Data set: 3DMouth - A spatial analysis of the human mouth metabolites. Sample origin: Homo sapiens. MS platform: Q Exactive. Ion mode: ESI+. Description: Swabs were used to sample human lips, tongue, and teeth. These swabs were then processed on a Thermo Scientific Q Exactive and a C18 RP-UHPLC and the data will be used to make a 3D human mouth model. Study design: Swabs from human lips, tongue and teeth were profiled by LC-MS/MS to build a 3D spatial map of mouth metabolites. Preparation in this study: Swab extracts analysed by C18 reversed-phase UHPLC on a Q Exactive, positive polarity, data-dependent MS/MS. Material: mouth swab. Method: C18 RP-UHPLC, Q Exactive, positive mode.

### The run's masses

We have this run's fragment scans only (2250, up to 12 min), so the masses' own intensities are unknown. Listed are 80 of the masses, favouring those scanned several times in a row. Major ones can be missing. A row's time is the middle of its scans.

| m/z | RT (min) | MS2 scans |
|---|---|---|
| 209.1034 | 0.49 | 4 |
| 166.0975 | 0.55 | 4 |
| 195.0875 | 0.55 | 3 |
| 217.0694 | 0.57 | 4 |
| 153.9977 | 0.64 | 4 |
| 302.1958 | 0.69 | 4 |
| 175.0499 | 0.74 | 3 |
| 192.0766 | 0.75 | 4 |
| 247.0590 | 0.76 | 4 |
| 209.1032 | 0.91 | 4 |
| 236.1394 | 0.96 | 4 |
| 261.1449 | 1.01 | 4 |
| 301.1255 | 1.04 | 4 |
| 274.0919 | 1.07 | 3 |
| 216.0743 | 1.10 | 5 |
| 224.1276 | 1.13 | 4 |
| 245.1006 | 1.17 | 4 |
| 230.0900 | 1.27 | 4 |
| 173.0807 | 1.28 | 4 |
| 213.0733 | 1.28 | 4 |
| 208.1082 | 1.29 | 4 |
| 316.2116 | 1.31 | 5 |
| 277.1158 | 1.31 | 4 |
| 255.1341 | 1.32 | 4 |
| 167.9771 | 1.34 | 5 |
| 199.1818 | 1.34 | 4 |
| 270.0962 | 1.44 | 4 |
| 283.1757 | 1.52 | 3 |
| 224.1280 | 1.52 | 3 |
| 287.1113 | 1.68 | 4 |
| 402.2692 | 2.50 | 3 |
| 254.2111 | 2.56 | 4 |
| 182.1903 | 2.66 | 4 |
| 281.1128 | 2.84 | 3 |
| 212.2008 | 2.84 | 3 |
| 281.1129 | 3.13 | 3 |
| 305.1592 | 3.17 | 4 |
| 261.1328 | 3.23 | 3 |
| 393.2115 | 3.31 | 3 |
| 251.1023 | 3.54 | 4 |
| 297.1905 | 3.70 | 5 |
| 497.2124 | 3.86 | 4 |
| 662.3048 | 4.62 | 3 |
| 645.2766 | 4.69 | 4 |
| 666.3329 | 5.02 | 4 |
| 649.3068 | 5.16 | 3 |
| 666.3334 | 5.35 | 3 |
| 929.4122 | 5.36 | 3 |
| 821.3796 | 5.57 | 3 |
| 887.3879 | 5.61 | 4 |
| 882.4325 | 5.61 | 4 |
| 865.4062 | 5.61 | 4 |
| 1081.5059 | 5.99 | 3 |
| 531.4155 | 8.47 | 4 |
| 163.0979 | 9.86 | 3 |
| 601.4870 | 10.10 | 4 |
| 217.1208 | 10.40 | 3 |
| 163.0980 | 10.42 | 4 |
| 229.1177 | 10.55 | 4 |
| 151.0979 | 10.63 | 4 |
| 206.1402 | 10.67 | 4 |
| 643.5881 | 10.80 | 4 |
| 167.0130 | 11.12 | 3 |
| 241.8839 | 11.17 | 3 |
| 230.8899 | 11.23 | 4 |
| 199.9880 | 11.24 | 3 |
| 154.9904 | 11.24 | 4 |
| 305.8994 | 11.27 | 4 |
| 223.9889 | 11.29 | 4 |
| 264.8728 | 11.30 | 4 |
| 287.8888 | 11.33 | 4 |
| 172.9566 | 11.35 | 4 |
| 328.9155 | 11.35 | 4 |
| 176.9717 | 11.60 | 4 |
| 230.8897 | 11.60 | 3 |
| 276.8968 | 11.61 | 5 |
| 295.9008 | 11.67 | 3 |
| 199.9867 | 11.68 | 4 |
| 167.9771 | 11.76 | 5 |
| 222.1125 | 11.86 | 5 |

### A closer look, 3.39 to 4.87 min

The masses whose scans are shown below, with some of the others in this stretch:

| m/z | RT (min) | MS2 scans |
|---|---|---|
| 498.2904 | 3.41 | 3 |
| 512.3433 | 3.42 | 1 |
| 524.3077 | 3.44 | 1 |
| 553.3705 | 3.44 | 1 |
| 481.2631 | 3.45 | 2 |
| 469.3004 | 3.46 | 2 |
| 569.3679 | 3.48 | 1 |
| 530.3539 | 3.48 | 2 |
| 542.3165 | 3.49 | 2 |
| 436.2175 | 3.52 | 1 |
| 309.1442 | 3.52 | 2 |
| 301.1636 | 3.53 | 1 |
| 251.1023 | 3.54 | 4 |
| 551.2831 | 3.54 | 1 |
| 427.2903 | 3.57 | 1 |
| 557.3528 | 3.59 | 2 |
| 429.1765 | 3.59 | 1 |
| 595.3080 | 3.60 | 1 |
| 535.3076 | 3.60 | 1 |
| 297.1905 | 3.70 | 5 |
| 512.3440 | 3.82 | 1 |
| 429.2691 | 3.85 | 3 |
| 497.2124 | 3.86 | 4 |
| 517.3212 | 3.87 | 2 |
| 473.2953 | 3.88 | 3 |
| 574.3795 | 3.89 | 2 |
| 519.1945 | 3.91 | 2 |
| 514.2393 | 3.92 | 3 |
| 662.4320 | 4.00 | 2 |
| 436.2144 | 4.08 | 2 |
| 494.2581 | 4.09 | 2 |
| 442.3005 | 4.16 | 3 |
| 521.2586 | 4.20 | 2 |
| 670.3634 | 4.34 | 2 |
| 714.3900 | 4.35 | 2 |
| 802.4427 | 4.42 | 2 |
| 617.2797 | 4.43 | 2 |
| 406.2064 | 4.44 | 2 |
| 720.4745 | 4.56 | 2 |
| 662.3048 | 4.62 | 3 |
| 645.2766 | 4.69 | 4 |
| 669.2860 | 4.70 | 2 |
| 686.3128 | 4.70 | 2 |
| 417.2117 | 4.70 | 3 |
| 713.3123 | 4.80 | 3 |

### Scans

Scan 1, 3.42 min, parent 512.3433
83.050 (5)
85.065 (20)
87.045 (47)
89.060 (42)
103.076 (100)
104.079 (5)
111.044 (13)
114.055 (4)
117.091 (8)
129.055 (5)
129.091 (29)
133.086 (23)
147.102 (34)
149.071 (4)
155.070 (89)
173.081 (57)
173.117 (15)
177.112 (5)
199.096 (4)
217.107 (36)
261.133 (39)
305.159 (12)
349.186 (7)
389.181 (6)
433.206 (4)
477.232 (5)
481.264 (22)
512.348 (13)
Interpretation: Composition C24H50NO10+; not identified further. This ion alone may not settle the call. Confidence 0.93.
Peak formulas, by exact mass:
  m/z 83.050 C5H7O+
  m/z 85.065 C5H9O+
  m/z 87.045 C4H7O2+
  m/z 89.060 C4H9O2+
  m/z 103.076 C5H11O2+
  m/z 111.044 C6H7O2+
  m/z 114.055 C5H8NO2+
  m/z 117.091 C6H13O2+
  m/z 129.055 C6H9O3+
  m/z 129.091 C7H13O2+
  m/z 147.102 C7H15O3+
  m/z 155.070 C8H11O3+
  m/z 173.081 C8H13O4+
  m/z 173.117 C9H17O3+
  m/z 177.112 C8H17O4+
  m/z 199.096 C10H15O4+
  m/z 217.107 C10H17O5+
  m/z 261.133 C12H21O6+
  m/z 512.348 C24H50NO10+ (precursor)

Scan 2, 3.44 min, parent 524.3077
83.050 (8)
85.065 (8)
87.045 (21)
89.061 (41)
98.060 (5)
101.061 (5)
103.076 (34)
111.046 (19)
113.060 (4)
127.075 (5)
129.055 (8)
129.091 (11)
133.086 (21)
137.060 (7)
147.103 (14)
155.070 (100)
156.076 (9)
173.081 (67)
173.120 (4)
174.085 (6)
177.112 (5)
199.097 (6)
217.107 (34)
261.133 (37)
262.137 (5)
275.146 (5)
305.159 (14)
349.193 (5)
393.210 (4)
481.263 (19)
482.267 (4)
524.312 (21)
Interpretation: Ion formula probably C24H46NO11+. Confidence 0.51.
Peak formulas, by exact mass:
  m/z 83.050 C5H7O+
  m/z 85.065 C5H9O+
  m/z 87.045 C4H7O2+
  m/z 89.061 C4H9O2+
  m/z 98.060 C5H8NO+
  m/z 101.061 C5H9O2+
  m/z 103.076 C5H11O2+
  m/z 111.046 C6H7O2+
  m/z 113.060 C6H9O2+
  m/z 127.075 C7H11O2+
  m/z 129.055 C6H9O3+
  m/z 129.091 C7H13O2+
  m/z 137.060 C8H9O2+
  m/z 155.070 C8H11O3+
  m/z 173.081 C8H13O4+
  m/z 177.112 C8H17O4+
  m/z 199.097 C10H15O4+
  m/z 217.107 C10H17O5+
  m/z 261.133 C12H21O6+
  m/z 275.146 C20H19O+
  m/z 305.159 C14H25O7+
  m/z 393.210 C18H33O9+
  m/z 481.263 C22H41O11+
  m/z 524.312 C24H46NO11+ (precursor)

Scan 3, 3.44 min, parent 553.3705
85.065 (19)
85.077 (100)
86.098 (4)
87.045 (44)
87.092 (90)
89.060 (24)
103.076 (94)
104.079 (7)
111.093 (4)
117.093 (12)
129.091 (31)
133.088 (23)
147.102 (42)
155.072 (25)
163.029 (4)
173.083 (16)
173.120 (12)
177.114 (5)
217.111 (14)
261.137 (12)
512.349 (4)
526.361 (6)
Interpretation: Fragments with one fitting formula: 117.093 C6H13O2+, 89.060 C4H9O2+, 87.092 C4H11N2+, 87.045 C4H7O2+, 85.077 C4H9N2+. Commonly read as 89.060 (polyethylene glycol unit), though other structures fit.

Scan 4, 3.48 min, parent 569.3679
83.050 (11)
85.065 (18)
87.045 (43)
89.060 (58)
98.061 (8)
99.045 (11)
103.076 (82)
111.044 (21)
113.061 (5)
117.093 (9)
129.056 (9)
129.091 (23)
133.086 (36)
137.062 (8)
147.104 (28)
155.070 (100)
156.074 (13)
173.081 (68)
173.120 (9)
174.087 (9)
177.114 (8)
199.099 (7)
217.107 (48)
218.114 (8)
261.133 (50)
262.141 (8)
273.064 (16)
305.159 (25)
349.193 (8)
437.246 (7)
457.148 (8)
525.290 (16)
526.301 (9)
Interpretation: Fragments with one fitting formula: 117.093 C6H13O2+, 98.061 C5H8NO+, 89.060 C4H9O2+, 87.045 C4H7O2+. Commonly read as 89.060 (polyethylene glycol unit), though other structures fit.

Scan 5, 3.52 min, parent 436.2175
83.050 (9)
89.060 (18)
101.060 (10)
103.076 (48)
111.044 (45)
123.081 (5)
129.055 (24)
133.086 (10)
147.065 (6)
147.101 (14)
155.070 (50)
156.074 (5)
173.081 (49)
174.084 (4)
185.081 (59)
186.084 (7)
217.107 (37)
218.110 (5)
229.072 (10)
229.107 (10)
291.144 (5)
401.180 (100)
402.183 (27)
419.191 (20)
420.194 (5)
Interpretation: Likely formula C19H30O10 ([M+NH4]+, ion C19H34NO10+). Confidence 0.87.
Peak formulas, by exact mass:
  m/z 83.050 C5H7O+
  m/z 89.060 C4H9O2+
  m/z 101.060 C5H9O2+
  m/z 103.076 C5H11O2+
  m/z 111.044 C6H7O2+
  m/z 123.081 C8H11O+
  m/z 129.055 C6H9O3+
  m/z 147.065 C6H11O4+
  m/z 147.101 C7H15O3+
  m/z 155.070 C8H11O3+
  m/z 173.081 C8H13O4+
  m/z 185.081 C9H13O4+
  m/z 217.107 C10H17O5+
  m/z 229.072 C10H13O6+
  m/z 229.107 C11H17O5+
  m/z 291.144 C13H23O7+
  m/z 401.180 C19H29O9+
  m/z 419.191 C19H31O10+

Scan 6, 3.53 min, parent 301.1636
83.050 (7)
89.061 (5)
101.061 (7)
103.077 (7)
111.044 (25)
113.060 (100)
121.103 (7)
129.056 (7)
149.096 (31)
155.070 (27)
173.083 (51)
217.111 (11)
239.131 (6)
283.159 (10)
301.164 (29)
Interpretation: Fragments with one fitting formula: 121.103 C9H13+, 103.077 C5H11O2+, 101.061 C5H9O2+, 89.061 C4H9O2+, 83.050 C5H7O+.

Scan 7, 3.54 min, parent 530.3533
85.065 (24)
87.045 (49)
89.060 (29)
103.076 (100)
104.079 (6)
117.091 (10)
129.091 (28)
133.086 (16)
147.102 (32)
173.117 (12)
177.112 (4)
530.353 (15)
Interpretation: [M+NH4]+ of C24H48O11; best candidate, uncertain: C=CCOCCOCCOCCOCCOCCOCCOCCOCCOCCOCCOC. Confidence 0.53. Likely class: Organooxygen compounds.
Peak formulas, by exact mass:
  m/z 85.065 C5H9O+
  m/z 87.045 C4H7O2+
  m/z 89.060 C4H9O2+
  m/z 103.076 C5H11O2+
  m/z 117.091 C6H13O2+
  m/z 129.091 C7H13O2+
  m/z 147.102 C7H15O3+
  m/z 173.117 C9H17O3+
  m/z 177.112 C8H17O4+
  m/z 530.353 C24H52NO11+ (precursor)
Candidates for C24H48O11 [M+NH4]+, with the chance of each:
  C=CCOCCOCCOCCOCCOCCOCCOCCOCCOCCOCCOC 0.53
  C=COCCCOCCOCCOCCOCCOCCOCCOCCOCCOCCOC 0.03
  none of these 0.44

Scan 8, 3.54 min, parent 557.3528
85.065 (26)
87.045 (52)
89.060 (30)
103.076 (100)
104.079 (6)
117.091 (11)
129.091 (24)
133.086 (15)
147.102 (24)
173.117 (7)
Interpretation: [M+H]+ of C26H52O12; best candidate, uncertain: C=CCOCCOCCOCCOCCOCCOCCOCCOCCOCCOCCOCCOC. Confidence 0.61. Likely class: Organooxygen compounds.
Peak formulas, by exact mass:
  m/z 85.065 C5H9O+
  m/z 87.045 C4H7O2+
  m/z 89.060 C4H9O2+
  m/z 103.076 C5H11O2+
  m/z 117.091 C6H13O2+
  m/z 129.091 C7H13O2+
  m/z 147.102 C7H15O3+
  m/z 173.117 C9H17O3+
Candidates for C26H52O12 [M+H]+, with the chance of each:
  C=CCOCCOCCOCCOCCOCCOCCOCCOCCOCCOCCOCCOC 0.61
  COCCOCCOCCOCCOCCOCCOCCOCCOCCOCCOC1CCCCO1 0.06
  C=COCCCOCCOCCOCCOCCOCCOCCOCCOCCOCCOCCOC 0.03
  none of these 0.30

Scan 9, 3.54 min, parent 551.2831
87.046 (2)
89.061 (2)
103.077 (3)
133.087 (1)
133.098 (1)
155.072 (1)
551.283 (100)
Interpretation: Comes out with scan 7, and the two masses fit one molecule, C24H48O11, as [M+NH4]+ there and [M+K]+ here. The ion is then C24H48KO11+.
Peak formulas, by exact mass:
  m/z 87.046 C4H7O2+
  m/z 89.061 C4H9O2+
  m/z 103.077 C5H11O2+
  m/z 551.283 C24H48KO11+ (precursor)

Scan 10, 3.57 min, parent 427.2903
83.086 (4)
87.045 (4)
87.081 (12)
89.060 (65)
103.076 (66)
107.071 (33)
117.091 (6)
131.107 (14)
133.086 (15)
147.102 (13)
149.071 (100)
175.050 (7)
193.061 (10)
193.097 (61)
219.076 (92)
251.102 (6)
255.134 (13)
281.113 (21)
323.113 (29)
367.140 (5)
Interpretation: Ion formula probably C20H43O9+. Much of the strong signal is not assigned to this ion.

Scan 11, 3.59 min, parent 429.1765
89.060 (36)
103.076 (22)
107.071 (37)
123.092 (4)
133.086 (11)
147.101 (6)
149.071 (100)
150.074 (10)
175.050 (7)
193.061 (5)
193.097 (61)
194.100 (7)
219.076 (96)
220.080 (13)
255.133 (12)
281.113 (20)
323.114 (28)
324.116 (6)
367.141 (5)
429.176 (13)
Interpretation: Ion formula probably C21H25N4O6+. Confidence 0.56.
Peak formulas, by exact mass:
  m/z 103.076 C5H11O2+
  m/z 107.071 C4H11O3+
  m/z 123.092 C7H11N2+
  m/z 147.101 C7H15O3+
  m/z 149.071 C8H9N2O+
  m/z 175.050 C9H7N2O2+
  m/z 193.061 C9H9N2O3+
  m/z 193.097 C10H13N2O2+
  m/z 219.076 C11H11N2O3+
  m/z 255.133 C12H19N2O4+
  m/z 281.113 C13H17N2O5+
  m/z 323.114 C17H15N4O3+
  m/z 367.141 C19H19N4O4+
  m/z 429.176 C21H25N4O6+ (precursor)
Candidates for C21H24N4O6 [M+H]+, with the chance of each:
  Cc1ccc(NC(=O)Nc2ccc(C)c(NC(=O)OCCOCCO)c2)cc1N=C=O (in silico) 0.14
  none of these 0.86

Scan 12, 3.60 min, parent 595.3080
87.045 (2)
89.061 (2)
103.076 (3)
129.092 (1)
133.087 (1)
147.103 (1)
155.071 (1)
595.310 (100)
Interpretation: Appears at about the same time as scan 8, and the two masses fit one molecule, C26H52O12, as [M+H]+ there and [M+K]+ here. So this ion is probably C26H52KO12+.
Peak formulas, by exact mass:
  m/z 87.045 C4H7O2+
  m/z 89.061 C4H9O2+
  m/z 103.076 C5H11O2+
  m/z 129.092 C7H13O2+
  m/z 147.103 C7H15O3+
  m/z 155.071 C8H11O3+
  m/z 595.310 C26H52KO12+ (precursor)

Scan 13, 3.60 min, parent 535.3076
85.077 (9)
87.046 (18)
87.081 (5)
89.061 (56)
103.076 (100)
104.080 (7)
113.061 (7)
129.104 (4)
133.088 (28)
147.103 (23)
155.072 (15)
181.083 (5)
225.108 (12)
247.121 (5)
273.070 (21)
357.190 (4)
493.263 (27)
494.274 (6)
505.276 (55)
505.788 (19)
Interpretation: [M+Na]+ of C24H48O11; best candidate, uncertain: C=CCOCCOCCOCCOCCOCCOCCOCCOCCOCCOCCOC. Confidence 0.54.
Peak formulas, by exact mass:
  m/z 87.046 C4H7O2+
  m/z 87.081 C5H11O+
  m/z 89.061 C4H9O2+
  m/z 103.076 C5H11O2+
  m/z 113.061 C6H9O2+
  m/z 155.072 C8H11O3+
  m/z 181.083 C8H14NaO3+
  m/z 225.108 C10H18NaO4+
  m/z 357.190 C16H30NaO7+
  m/z 493.263 C21H42NaO11+
Candidates for C24H48O11 [M+Na]+, with the chance of each:
  C=CCOCCOCCOCCOCCOCCOCCOCCOCCOCCOCCOC 0.54
  none of these 0.46

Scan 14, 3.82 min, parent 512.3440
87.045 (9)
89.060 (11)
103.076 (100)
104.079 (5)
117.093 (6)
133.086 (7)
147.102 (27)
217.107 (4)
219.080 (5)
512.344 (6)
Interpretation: Ion formula probably C24H50NO10+. This ion alone may not settle the call. Confidence 0.88.
Peak formulas, by exact mass:
  m/z 87.045 C4H7O2+
  m/z 89.060 C4H9O2+
  m/z 103.076 C5H11O2+
  m/z 117.093 C6H13O2+
  m/z 147.102 C7H15O3+
  m/z 217.107 C10H17O5+
  m/z 219.080 C16H11O+
  m/z 512.344 C24H50NO10+ (precursor)

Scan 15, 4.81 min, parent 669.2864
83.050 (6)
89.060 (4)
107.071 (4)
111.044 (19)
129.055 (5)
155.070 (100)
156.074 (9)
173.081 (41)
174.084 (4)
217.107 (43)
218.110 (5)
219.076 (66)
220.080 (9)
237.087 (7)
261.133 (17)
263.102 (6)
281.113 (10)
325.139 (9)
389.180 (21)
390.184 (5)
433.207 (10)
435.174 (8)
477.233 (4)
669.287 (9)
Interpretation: No annotation.

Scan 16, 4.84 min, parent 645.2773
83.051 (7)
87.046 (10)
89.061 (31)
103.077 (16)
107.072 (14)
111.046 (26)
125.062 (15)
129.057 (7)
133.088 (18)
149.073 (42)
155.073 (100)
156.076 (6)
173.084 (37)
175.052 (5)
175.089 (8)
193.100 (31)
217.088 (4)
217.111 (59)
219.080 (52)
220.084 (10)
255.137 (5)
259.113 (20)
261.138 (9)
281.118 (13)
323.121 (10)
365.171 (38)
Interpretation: Fragments with one fitting formula: 89.061 C4H9O2+, 87.046 C4H7O2+, 83.051 C5H7O+. Commonly read as 89.061 (polyethylene glycol unit), though other structures fit.

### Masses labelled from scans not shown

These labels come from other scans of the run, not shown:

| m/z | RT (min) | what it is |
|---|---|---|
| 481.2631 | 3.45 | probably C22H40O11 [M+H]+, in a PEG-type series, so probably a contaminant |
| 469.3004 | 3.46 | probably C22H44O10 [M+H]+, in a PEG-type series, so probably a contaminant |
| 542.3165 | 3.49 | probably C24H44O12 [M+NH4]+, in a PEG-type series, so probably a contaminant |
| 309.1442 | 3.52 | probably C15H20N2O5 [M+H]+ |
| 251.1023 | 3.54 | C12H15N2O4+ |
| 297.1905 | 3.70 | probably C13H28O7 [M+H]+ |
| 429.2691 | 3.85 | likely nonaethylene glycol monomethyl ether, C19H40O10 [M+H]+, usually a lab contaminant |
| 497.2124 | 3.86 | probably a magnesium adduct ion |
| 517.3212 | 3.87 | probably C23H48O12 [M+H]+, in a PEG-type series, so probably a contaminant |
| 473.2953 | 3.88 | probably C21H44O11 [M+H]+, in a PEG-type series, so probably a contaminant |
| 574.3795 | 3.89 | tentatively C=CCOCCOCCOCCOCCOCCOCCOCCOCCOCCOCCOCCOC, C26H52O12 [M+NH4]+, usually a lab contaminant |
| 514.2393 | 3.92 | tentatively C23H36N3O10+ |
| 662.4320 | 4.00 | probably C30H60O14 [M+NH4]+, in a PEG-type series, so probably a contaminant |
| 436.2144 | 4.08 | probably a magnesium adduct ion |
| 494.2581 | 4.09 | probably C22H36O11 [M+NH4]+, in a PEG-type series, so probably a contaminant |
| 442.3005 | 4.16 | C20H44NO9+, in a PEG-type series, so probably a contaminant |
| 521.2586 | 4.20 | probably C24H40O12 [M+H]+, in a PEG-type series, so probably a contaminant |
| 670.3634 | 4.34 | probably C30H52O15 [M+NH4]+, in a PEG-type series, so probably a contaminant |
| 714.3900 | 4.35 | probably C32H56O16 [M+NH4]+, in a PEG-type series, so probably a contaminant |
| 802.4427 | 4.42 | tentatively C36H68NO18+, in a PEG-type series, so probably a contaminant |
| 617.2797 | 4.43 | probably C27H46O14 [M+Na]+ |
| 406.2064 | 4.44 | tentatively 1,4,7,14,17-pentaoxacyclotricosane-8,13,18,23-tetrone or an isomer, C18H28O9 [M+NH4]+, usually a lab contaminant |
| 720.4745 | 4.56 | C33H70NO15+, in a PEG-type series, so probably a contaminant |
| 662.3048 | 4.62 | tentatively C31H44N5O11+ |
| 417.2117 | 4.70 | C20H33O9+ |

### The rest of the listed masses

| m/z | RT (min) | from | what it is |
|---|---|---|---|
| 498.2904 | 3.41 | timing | probably [M+NH4]+ of the molecule that gives 481.2631 (C22H40O11), in a PEG-type series, so probably a contaminant |
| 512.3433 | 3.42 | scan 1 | probably C24H50NO10+ |
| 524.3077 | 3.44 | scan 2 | tentatively C24H46NO11+ |
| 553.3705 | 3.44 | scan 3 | unlabelled |
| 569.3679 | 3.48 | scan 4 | unlabelled |
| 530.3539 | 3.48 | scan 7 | tentatively C=CCOCCOCCOCCOCCOCCOCCOCCOCCOCCOCCOC, C24H48O11 [M+NH4]+, usually a lab contaminant |
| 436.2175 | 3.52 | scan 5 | probably C19H30O10 [M+NH4]+ |
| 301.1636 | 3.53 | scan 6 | unlabelled |
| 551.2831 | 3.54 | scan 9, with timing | probably [M+K]+ of the molecule that gives 530.3539 (tentatively C=CCOCCOCCOCCOCCOCCOCCOCCOCCOCCOCCOC), usually a lab contaminant |
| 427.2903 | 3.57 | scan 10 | tentatively C20H43O9+ (the spectrum may be mixed) |
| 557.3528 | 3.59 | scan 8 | tentatively C=CCOCCOCCOCCOCCOCCOCCOCCOCCOCCOCCOCCOC, C26H52O12 [M+H]+, usually a lab contaminant |
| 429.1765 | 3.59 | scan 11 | tentatively C21H25N4O6+ |
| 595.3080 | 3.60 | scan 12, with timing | probably [M+K]+ of the molecule that gives 557.3528 (tentatively C=CCOCCOCCOCCOCCOCCOCCOCCOCCOCCOCCOCCOC), usually a lab contaminant |
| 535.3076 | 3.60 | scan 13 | tentatively C=CCOCCOCCOCCOCCOCCOCCOCCOCCOCCOCCOC, C24H48O11 [M+Na]+, usually a lab contaminant |
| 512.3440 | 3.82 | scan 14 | tentatively C24H50NO10+ |
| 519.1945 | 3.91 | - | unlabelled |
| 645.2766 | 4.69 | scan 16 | unlabelled |
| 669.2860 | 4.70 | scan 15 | unlabelled |
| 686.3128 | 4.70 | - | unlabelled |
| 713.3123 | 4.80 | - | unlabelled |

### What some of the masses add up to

- At 3.45 min, 2 masses probably come from one molecule, C22H40O11, in a PEG-type series, so probably a contaminant: 481.2631 [M+H]+ and 498.2904 [M+NH4]+.
- At 3.48 min, 2 masses probably come from one molecule, tentatively C=CCOCCOCCOCCOCCOCCOCCOCCOCCOCCOCCOC (C24H48O11), usually a lab contaminant: 530.3539 [M+NH4]+ and 551.2831 [M+K]+.
- At 3.59 min, 2 masses probably come from one molecule, tentatively C=CCOCCOCCOCCOCCOCCOCCOCCOCCOCCOCCOCCOC (C26H52O12), usually a lab contaminant: 557.3528 [M+H]+ and 595.3080 [M+K]+.